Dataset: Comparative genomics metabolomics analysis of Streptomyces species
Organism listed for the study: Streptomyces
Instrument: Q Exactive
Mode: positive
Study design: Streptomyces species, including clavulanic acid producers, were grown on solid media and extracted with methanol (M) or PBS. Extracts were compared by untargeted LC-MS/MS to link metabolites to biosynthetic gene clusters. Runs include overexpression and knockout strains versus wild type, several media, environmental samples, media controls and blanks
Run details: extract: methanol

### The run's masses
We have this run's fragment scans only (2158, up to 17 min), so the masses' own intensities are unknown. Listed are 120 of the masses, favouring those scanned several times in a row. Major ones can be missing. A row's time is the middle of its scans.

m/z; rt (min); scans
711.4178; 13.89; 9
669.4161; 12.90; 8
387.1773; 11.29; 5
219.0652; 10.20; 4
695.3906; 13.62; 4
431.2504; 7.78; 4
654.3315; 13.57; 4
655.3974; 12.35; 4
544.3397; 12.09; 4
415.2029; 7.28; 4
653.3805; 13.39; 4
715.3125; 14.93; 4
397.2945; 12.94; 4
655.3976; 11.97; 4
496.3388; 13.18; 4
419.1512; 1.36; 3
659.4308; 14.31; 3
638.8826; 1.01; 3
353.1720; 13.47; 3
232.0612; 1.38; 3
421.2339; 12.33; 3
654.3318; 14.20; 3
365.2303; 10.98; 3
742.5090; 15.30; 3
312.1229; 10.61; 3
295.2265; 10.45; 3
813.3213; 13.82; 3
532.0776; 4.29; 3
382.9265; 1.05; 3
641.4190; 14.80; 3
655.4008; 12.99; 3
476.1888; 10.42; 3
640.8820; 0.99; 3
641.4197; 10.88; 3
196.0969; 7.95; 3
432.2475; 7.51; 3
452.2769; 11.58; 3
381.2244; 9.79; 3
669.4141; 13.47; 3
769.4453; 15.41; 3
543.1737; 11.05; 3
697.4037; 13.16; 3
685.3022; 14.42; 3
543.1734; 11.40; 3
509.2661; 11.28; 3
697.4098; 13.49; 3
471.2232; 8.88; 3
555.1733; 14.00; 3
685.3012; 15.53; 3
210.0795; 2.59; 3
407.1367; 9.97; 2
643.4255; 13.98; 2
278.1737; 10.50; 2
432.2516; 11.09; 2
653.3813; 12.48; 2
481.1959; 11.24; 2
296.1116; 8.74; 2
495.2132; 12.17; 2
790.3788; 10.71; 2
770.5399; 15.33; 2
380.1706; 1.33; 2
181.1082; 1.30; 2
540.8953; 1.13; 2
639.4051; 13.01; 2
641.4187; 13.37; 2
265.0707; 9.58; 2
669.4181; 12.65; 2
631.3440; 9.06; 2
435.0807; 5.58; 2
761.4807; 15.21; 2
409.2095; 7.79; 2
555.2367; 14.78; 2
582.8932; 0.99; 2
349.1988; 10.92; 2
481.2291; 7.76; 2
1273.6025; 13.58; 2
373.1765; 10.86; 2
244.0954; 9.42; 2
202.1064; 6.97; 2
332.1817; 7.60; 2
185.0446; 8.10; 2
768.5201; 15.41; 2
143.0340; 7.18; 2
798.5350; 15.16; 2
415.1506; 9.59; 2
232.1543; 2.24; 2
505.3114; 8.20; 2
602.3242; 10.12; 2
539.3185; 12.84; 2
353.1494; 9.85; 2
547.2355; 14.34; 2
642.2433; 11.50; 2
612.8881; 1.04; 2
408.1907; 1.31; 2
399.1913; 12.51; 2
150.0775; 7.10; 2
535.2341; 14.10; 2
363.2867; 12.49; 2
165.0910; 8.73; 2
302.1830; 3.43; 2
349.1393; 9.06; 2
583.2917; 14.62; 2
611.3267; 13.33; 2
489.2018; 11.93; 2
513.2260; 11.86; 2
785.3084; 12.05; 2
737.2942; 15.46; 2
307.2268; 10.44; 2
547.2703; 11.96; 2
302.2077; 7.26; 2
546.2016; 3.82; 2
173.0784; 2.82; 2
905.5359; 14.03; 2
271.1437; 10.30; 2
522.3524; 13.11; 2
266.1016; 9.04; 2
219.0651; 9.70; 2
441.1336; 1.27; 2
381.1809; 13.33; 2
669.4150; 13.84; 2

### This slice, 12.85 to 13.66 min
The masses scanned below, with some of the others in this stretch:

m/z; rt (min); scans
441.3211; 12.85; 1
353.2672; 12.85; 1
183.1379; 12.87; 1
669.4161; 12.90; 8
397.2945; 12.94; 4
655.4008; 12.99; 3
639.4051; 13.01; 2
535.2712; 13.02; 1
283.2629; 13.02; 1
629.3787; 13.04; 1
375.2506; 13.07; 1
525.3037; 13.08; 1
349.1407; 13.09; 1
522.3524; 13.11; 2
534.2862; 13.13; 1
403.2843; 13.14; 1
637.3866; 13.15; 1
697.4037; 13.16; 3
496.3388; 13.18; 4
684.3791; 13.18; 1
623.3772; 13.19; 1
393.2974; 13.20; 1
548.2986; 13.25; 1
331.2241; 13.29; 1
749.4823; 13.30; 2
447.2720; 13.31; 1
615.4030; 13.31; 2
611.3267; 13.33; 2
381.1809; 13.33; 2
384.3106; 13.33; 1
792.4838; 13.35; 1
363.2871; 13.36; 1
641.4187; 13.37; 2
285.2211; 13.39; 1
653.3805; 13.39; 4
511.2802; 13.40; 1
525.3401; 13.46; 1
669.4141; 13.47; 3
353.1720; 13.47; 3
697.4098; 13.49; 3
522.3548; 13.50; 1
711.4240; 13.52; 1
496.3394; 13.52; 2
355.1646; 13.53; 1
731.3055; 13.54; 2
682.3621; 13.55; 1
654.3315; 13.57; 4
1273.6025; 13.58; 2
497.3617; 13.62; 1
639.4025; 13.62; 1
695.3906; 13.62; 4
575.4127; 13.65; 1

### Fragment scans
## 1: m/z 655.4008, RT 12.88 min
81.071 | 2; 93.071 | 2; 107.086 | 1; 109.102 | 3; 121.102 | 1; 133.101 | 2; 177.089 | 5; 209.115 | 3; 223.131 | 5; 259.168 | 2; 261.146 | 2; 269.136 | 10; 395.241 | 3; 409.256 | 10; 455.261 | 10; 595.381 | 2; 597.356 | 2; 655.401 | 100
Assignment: Ion C33H60NaO11+, likely [M+Na]+ of C33H60O11; structure open. Likely class: Fatty Acyls.
Peaks:
  655.401 = C33H60NaO11+ (precursor)
  409.256 = C21H38NaO6+
  395.241 = C20H36NaO6+
  269.136 = C12H22NaO5+
  259.168 = C15H24NaO2+
  223.131 = C11H20NaO3+
  209.115 = C10H18NaO3+
  177.089 = C9H14NaO2+
  133.101 = C10H13+
  121.102 = C9H13+
  109.102 = C8H13+
  107.086 = C8H11+
  93.071 = C7H9+
  81.071 = C6H9+

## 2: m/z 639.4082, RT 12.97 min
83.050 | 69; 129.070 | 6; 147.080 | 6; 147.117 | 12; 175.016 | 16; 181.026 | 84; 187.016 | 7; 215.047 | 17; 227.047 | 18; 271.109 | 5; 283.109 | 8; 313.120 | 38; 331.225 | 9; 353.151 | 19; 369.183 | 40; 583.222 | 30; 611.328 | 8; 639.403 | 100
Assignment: Small ions: 147.117 C11H15+, 147.080 C10H11O+, 129.070 C10H9+, 83.050 C5H7O+.

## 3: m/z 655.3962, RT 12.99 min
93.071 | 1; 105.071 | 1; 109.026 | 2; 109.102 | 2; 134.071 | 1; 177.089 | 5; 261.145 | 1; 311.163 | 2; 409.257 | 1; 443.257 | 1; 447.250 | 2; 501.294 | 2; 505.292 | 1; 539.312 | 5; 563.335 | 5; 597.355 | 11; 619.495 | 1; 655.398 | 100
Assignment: Tentative composition C40H56NaO6+. Likely class: Prenol lipids.
Peaks:
  655.398 = C40H56NaO6+ (precursor)
  597.355 = C37H50NaO5+ (C3H6O lost)
  563.335 = C33H48NaO6+ (C7H8 lost)
  443.257 = C28H36NaO3+
  409.257 = C21H38NaO6+
  311.163 = C18H24NaO3+
  177.089 = C9H14NaO2+
  109.102 = C8H13+
  109.026 = C4H6NaO2+
  105.071 = C8H9+
  93.071 = C7H9+

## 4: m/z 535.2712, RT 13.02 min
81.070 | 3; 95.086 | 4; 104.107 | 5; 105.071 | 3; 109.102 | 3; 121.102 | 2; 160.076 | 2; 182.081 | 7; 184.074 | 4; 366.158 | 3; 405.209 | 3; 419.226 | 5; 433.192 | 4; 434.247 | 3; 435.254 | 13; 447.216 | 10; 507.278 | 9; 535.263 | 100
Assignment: Losses from the precursor: CO to 507.278. Small ions: 121.102 C9H13+, 104.107 C5H14NO+, 95.086 C7H11+, 81.070 C6H9+. Possible markers: 104.107 (choline).

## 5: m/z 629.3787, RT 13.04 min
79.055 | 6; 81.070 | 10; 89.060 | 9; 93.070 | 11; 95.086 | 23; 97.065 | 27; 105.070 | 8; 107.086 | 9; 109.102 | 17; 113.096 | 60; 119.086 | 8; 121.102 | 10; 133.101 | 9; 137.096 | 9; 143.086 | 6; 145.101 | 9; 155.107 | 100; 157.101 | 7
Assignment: Small ions: 157.101 C12H13+, 155.107 C9H15O2+, 145.101 C11H13+, 143.086 C11H11+, 137.096 C9H13O+, 133.101 C10H13+, 121.102 C9H13+, 119.086 C9H11+, 113.096 C7H13O+, 109.102 C8H13+, 107.086 C8H11+, 105.070 C8H9+, 97.065 C6H9O+, 95.086 C7H11+, 93.070 C7H9+, 89.060 C4H9O2+, 81.070 C6H9+, 79.055 C6H7+. Candidate ion formulas, none certain: C35H53N2O8+ 0.10.

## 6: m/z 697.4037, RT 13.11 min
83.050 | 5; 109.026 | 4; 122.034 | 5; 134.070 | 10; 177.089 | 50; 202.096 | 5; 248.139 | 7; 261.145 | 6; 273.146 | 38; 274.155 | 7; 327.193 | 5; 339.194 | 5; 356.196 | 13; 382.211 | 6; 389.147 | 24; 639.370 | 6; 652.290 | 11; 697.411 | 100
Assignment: Candidate ion formulas, none certain: C37H58N2NaO9+ 0.12.

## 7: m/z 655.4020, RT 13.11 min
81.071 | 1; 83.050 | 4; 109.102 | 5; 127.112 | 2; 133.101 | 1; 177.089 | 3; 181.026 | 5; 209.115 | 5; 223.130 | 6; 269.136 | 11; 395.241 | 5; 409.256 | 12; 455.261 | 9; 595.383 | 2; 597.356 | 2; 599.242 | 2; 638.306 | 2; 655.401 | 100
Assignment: Ion C33H60NaO11+, likely [M+Na]+ of C33H60O11; structure open. Likely class: Fatty Acyls.
Peaks:
  655.401 = C33H60NaO11+ (precursor)
  595.383 = C31H56NaO9+ (C2H4O2 lost)
  455.261 = C22H40NaO8+
  409.256 = C21H38NaO6+
  395.241 = C20H36NaO6+
  269.136 = C12H22NaO5+
  223.130 = C11H20NaO3+
  209.115 = C10H18NaO3+
  177.089 = C9H14NaO2+
  133.101 = C10H13+
  127.112 = C8H15O+
  109.102 = C8H13+
  83.050 = C5H7O+
  81.071 = C6H9+

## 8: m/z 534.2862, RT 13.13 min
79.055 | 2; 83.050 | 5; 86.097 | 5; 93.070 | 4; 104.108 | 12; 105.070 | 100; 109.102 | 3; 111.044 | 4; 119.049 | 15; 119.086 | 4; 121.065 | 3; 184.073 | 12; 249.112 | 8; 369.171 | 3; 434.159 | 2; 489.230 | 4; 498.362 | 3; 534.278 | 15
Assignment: Small ions: 105.070 C8H9+, 104.108 C5H14NO+. Candidate ion formulas, none certain: C32H40NO6+ 0.12.

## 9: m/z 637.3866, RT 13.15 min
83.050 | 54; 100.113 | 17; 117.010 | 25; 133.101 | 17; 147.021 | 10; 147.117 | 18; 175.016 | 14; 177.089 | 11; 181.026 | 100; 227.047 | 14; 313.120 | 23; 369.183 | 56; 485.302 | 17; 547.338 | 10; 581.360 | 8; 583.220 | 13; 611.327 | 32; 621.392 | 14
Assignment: Tentative composition C40H54NaO5+. Another ion of the same compound would help confirm this.
Peaks:
  369.183 = C24H26NaO2+
  227.047 = C15H8NaO+
  181.026 = C10H6NaO2+
  177.089 = C9H14NaO2+
  147.117 = C11H15+
  133.101 = C10H13+
  83.050 = C5H7O+

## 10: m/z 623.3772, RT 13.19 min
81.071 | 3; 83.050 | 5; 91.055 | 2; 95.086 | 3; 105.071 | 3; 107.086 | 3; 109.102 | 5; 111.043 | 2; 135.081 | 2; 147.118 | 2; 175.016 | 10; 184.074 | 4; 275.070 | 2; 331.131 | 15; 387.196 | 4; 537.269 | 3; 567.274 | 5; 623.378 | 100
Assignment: Ion C32H56NaO10+, likely [M+Na]+ of C32H56O10; structure open. This scan alone may not settle the call.
Peaks:
  623.378 = C32H56NaO10+ (precursor)
  537.269 = C26H42NaO10+ (C6H14 lost)
  147.118 = C11H15+
  135.081 = C9H11O+
  111.043 = C4H8NaO2+
  109.102 = C8H13+
  107.086 = C8H11+
  105.071 = C8H9+
  95.086 = C7H11+
  91.055 = C7H7+
  83.050 = C5H7O+
  81.071 = C6H9+

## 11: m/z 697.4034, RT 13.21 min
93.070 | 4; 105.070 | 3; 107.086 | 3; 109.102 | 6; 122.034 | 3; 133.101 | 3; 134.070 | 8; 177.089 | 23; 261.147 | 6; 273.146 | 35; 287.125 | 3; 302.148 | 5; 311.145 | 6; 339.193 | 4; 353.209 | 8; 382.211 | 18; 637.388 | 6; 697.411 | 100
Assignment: Small ions: 109.102 C8H13+, 107.086 C8H11+, 105.070 C8H9+, 93.070 C7H9+. Candidate ion formulas, none certain: C37H58N2NaO9+ 0.15.

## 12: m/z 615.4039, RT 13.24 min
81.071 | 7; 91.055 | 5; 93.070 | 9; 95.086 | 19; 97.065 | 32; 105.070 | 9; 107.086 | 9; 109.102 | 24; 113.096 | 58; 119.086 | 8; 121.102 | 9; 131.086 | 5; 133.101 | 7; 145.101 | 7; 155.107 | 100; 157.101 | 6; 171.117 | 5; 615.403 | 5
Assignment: Tentative composition C40H55O5+.
Peaks:
  615.403 = C40H55O5+ (precursor)
  171.117 = C13H15+
  157.101 = C12H13+
  155.107 = C9H15O2+
  145.101 = C11H13+
  133.101 = C10H13+
  131.086 = C10H11+
  121.102 = C9H13+
  119.086 = C9H11+
  113.096 = C7H13O+
  109.102 = C8H13+
  107.086 = C8H11+
  105.070 = C8H9+
  97.065 = C6H9O+
  95.086 = C7H11+
  93.070 = C7H9+
  91.055 = C7H7+
  81.071 = C6H9+

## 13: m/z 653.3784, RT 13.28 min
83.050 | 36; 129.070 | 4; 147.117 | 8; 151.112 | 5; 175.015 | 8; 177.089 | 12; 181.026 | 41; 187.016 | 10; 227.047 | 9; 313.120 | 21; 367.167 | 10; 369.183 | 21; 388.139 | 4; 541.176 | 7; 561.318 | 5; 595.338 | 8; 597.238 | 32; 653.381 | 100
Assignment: Small ions: 151.112 C10H15O+, 147.117 C11H15+, 129.070 C10H9+, 83.050 C5H7O+.

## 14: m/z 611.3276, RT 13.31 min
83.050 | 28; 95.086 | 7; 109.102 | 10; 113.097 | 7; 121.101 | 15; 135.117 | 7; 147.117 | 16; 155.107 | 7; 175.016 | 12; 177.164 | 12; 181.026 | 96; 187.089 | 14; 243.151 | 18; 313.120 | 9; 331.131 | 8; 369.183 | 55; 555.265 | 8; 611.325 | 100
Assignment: Small ions: 155.107 C9H15O2+, 147.117 C11H15+, 135.117 C10H15+, 121.101 C9H13+, 113.097 C7H13O+, 109.102 C8H13+, 95.086 C7H11+, 83.050 C5H7O+.

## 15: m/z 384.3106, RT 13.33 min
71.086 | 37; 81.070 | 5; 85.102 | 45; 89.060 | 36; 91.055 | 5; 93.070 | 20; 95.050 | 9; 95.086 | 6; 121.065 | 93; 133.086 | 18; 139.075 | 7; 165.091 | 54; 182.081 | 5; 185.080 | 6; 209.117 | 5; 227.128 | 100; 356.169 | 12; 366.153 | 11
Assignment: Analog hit: MG 18:3 | [M+NH4]+ | delta +14.0157 | +CH2. Ion C22H42NO4+, neutral C22H38O4. Probably one more CH2 (methylated form or homolog); the site is not known. The scaffold is a hypothesis.
Peaks:
  227.128 = C12H19O4+
  209.117 = C12H17O3+
  165.091 = C10H13O2+
  139.075 = C8H11O2+
  121.065 = C8H9O+
  95.050 = C6H7O+
  93.070 = C7H9+
  85.102 = C6H13+
  71.086 = C5H11+

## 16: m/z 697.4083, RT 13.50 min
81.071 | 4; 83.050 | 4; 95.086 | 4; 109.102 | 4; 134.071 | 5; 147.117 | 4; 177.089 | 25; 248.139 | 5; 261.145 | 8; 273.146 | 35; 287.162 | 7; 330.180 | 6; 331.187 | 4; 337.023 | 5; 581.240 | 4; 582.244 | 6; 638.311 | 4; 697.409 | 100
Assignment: Small ions: 147.117 C11H15+, 109.102 C8H13+, 95.086 C7H11+, 83.050 C5H7O+, 81.071 C6H9+.

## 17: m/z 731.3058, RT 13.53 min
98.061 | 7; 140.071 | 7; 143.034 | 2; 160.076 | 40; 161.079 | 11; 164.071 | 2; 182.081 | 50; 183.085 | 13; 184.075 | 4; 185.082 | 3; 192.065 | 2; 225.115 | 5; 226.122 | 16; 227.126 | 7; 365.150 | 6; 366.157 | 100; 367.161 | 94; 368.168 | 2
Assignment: Tentative composition C40H44N4NaO8+. Another ion of the same compound would help confirm this.
Peaks:
  365.150 = C21H21N2O4+
  226.122 = C13H14N4+•
  225.115 = C13H13N4+
  184.075 = C12H10NO+
  182.081 = C9H12NO3+
  160.076 = C10H10NO+
  140.071 = C7H10NO2+
  98.061 = C5H8NO+

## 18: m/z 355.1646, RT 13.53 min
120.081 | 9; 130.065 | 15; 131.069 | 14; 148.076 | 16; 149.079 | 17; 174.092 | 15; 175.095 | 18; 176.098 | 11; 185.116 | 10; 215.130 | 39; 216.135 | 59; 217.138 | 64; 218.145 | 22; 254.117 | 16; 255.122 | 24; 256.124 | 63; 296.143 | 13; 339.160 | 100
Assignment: Composition C20H23N2O4+; not identified further. This scan alone may not settle the call. Much of the strong signal is not assigned to this ion.

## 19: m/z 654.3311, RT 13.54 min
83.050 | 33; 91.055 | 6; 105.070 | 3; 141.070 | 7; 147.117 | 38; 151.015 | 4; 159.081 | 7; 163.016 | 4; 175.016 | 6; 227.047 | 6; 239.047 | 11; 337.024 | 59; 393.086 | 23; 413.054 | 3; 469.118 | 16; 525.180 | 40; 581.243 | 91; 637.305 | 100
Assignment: [M+NH4]+ of C33H50O8P2; best candidate, uncertain: CC(C)(C)c1ccc(OP2(=O)OCC3(CO2)COP(=O)(Oc2ccc(C(C)(C)C)cc2C(C)(C)C)OC3)c(C(C)(C)C)c1. Likely class: Organic phosphoric acids and derivatives.
Candidates for C33H50O8P2 [M+NH4]+, with the chance of each:
  0.65 CC(C)(C)c1ccc(OP2(=O)OCC3(CO2)COP(=O)(Oc2ccc(C(C)(C)C)cc2C(C)(C)C)OC3)c(C(C)(C)C)c1
  0.35 none of these
Peaks:
  637.305 = C33H51O8P2+ (NH3 lost)
  581.243 = C29H43O8P2+ (C4H11N lost)
  525.180 = C25H35O8P2+
  469.118 = C21H27O8P2+
  393.086 = C15H23O8P2+
  239.047 = C11H12O4P+
  227.047 = C10H12O4P+
  175.016 = C6H8O4P+
  159.081 = C11H11O+
  147.117 = C11H15+
  141.070 = C11H9+
  91.055 = C7H7+
  83.050 = C5H7O+

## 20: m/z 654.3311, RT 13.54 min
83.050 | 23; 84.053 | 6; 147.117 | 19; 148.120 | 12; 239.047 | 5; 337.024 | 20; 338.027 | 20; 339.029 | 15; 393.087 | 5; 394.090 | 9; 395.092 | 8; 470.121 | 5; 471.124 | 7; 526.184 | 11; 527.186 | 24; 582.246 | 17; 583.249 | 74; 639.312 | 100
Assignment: Tentative composition C33H54NO8P2+. This scan alone may not settle the call.
Peaks:
  639.312 = C32H51NO8P2+•
  583.249 = C28H43NO8P2+•
  527.186 = C24H35NO8P2+•
  393.087 = C15H23O8P2+
  338.027 = C18H12O3P2+•
  337.024 = C11H15O8P2+
  239.047 = C11H12O4P+
  147.117 = C11H15+
  83.050 = C5H7O+

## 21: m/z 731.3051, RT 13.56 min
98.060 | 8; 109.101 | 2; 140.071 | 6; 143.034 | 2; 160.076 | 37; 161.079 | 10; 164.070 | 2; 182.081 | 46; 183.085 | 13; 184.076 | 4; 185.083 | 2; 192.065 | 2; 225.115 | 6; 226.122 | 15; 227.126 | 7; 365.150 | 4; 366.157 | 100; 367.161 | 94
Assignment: Tentative composition C40H44N4NaO8+. Another ion of the same compound would help confirm this.
Peaks:
  365.150 = C21H21N2O4+
  225.115 = C13H13N4+
  182.081 = C9H12NO3+
  160.076 = C10H10NO+
  140.071 = C7H10NO2+
  98.060 = C5H8NO+

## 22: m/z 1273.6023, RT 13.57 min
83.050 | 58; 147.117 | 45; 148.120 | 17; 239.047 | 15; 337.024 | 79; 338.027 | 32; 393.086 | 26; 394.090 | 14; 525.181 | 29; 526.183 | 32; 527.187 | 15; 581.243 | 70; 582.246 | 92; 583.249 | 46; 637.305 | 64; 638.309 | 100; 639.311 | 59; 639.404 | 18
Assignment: Comes out with scan 19, and the two masses fit one molecule, C33H50O8P2, as [M+NH4]+ there and [2M+H]+ here. Going by this scan only: Possibly a dimer of the ion at 637.305. Small ions: 147.117 C11H15+, 83.050 C5H7O+.

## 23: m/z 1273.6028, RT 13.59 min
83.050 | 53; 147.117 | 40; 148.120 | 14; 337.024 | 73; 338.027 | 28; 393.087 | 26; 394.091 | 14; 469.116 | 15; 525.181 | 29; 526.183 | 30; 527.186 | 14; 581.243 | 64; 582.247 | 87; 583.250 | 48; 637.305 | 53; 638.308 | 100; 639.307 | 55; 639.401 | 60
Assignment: Appears at about the same time as scan 19, and the two masses fit one molecule, C33H50O8P2, as [M+NH4]+ there and [2M+H]+ here. Going by this scan only: Possibly a dimer of the ion at 637.305. Small ions: 147.117 C11H15+, 83.050 C5H7O+.

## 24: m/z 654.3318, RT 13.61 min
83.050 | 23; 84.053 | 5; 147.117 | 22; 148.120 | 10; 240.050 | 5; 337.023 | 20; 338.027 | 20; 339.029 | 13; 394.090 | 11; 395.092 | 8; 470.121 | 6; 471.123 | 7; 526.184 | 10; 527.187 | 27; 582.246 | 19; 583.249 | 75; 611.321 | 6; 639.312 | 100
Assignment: Tentative composition C33H54NO8P2+. This scan alone may not settle the call.

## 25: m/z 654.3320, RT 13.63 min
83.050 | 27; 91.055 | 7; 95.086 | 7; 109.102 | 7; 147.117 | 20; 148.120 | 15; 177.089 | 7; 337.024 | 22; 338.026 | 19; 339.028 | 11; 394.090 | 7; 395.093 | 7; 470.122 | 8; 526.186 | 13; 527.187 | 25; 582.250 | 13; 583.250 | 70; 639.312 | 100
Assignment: Tentative composition C33H54NO8P2+. This scan alone may not settle the call.

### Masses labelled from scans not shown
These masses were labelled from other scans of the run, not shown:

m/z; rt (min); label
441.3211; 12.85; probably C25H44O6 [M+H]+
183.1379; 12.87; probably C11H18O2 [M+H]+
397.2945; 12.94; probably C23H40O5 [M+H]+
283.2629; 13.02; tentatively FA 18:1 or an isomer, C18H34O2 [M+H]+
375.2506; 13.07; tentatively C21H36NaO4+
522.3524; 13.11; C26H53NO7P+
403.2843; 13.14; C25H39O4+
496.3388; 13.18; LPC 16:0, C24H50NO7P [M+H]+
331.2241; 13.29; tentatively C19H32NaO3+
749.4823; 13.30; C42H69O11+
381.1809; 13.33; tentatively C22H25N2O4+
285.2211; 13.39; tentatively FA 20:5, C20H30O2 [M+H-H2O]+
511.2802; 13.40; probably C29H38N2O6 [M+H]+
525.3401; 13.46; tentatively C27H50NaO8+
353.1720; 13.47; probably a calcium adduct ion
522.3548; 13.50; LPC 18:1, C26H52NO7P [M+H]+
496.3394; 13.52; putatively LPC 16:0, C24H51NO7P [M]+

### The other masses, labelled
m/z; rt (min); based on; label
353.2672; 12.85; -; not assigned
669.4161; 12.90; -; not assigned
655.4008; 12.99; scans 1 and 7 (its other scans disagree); probably C33H60O11 [M+Na]+
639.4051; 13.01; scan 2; not assigned
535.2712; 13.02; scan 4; not assigned
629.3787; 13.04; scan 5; not assigned
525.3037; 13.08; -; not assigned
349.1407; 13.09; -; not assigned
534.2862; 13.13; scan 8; not assigned
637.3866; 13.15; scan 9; tentatively C40H54NaO5+
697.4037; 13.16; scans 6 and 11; not assigned
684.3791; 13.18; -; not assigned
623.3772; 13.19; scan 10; probably C32H56O10 [M+Na]+
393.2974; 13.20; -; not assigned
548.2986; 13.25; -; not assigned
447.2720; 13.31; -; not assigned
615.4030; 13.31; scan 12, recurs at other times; tentatively C40H55O5+ (perhaps background, or a peak's tail)
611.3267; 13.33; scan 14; not assigned
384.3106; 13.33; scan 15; probably C22H38O4 [M+NH4]+
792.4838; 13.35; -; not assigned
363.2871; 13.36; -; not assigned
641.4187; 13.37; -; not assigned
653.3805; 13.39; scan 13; not assigned
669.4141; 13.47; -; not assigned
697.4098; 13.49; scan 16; not assigned
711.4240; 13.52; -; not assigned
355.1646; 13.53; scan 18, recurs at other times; probably C20H23N2O4+ (the spectrum may be mixed) (perhaps background, or a peak's tail)
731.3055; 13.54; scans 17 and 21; tentatively C40H44N4NaO8+
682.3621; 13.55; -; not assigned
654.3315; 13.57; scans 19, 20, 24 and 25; tentatively CC(C)(C)c1ccc(OP2(=O)OCC3(CO2)COP(=O)(Oc2ccc(C(C)(C)C)cc2C(C)(C)C)OC3)c(C(C)(C)C)c1, C33H50O8P2 [M+NH4]+, usually a lab contaminant
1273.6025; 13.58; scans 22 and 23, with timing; probably [2M+H]+ of the molecule that gives 654.3315 (C33H50O8P2), usually a lab contaminant
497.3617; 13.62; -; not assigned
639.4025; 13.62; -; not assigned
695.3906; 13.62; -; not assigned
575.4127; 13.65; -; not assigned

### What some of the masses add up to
- At 13.57 min, 2 masses probably come from one molecule, tentatively CC(C)(C)c1ccc(OP2(=O)OCC3(CO2)COP(=O)(Oc2ccc(C(C)(C)C)cc2C(C)(C)C)OC3)c(C(C)(C)C)c1 (C33H50O8P2), usually a lab contaminant: 654.3315 [M+NH4]+ and 1273.6025 [2M+H]+.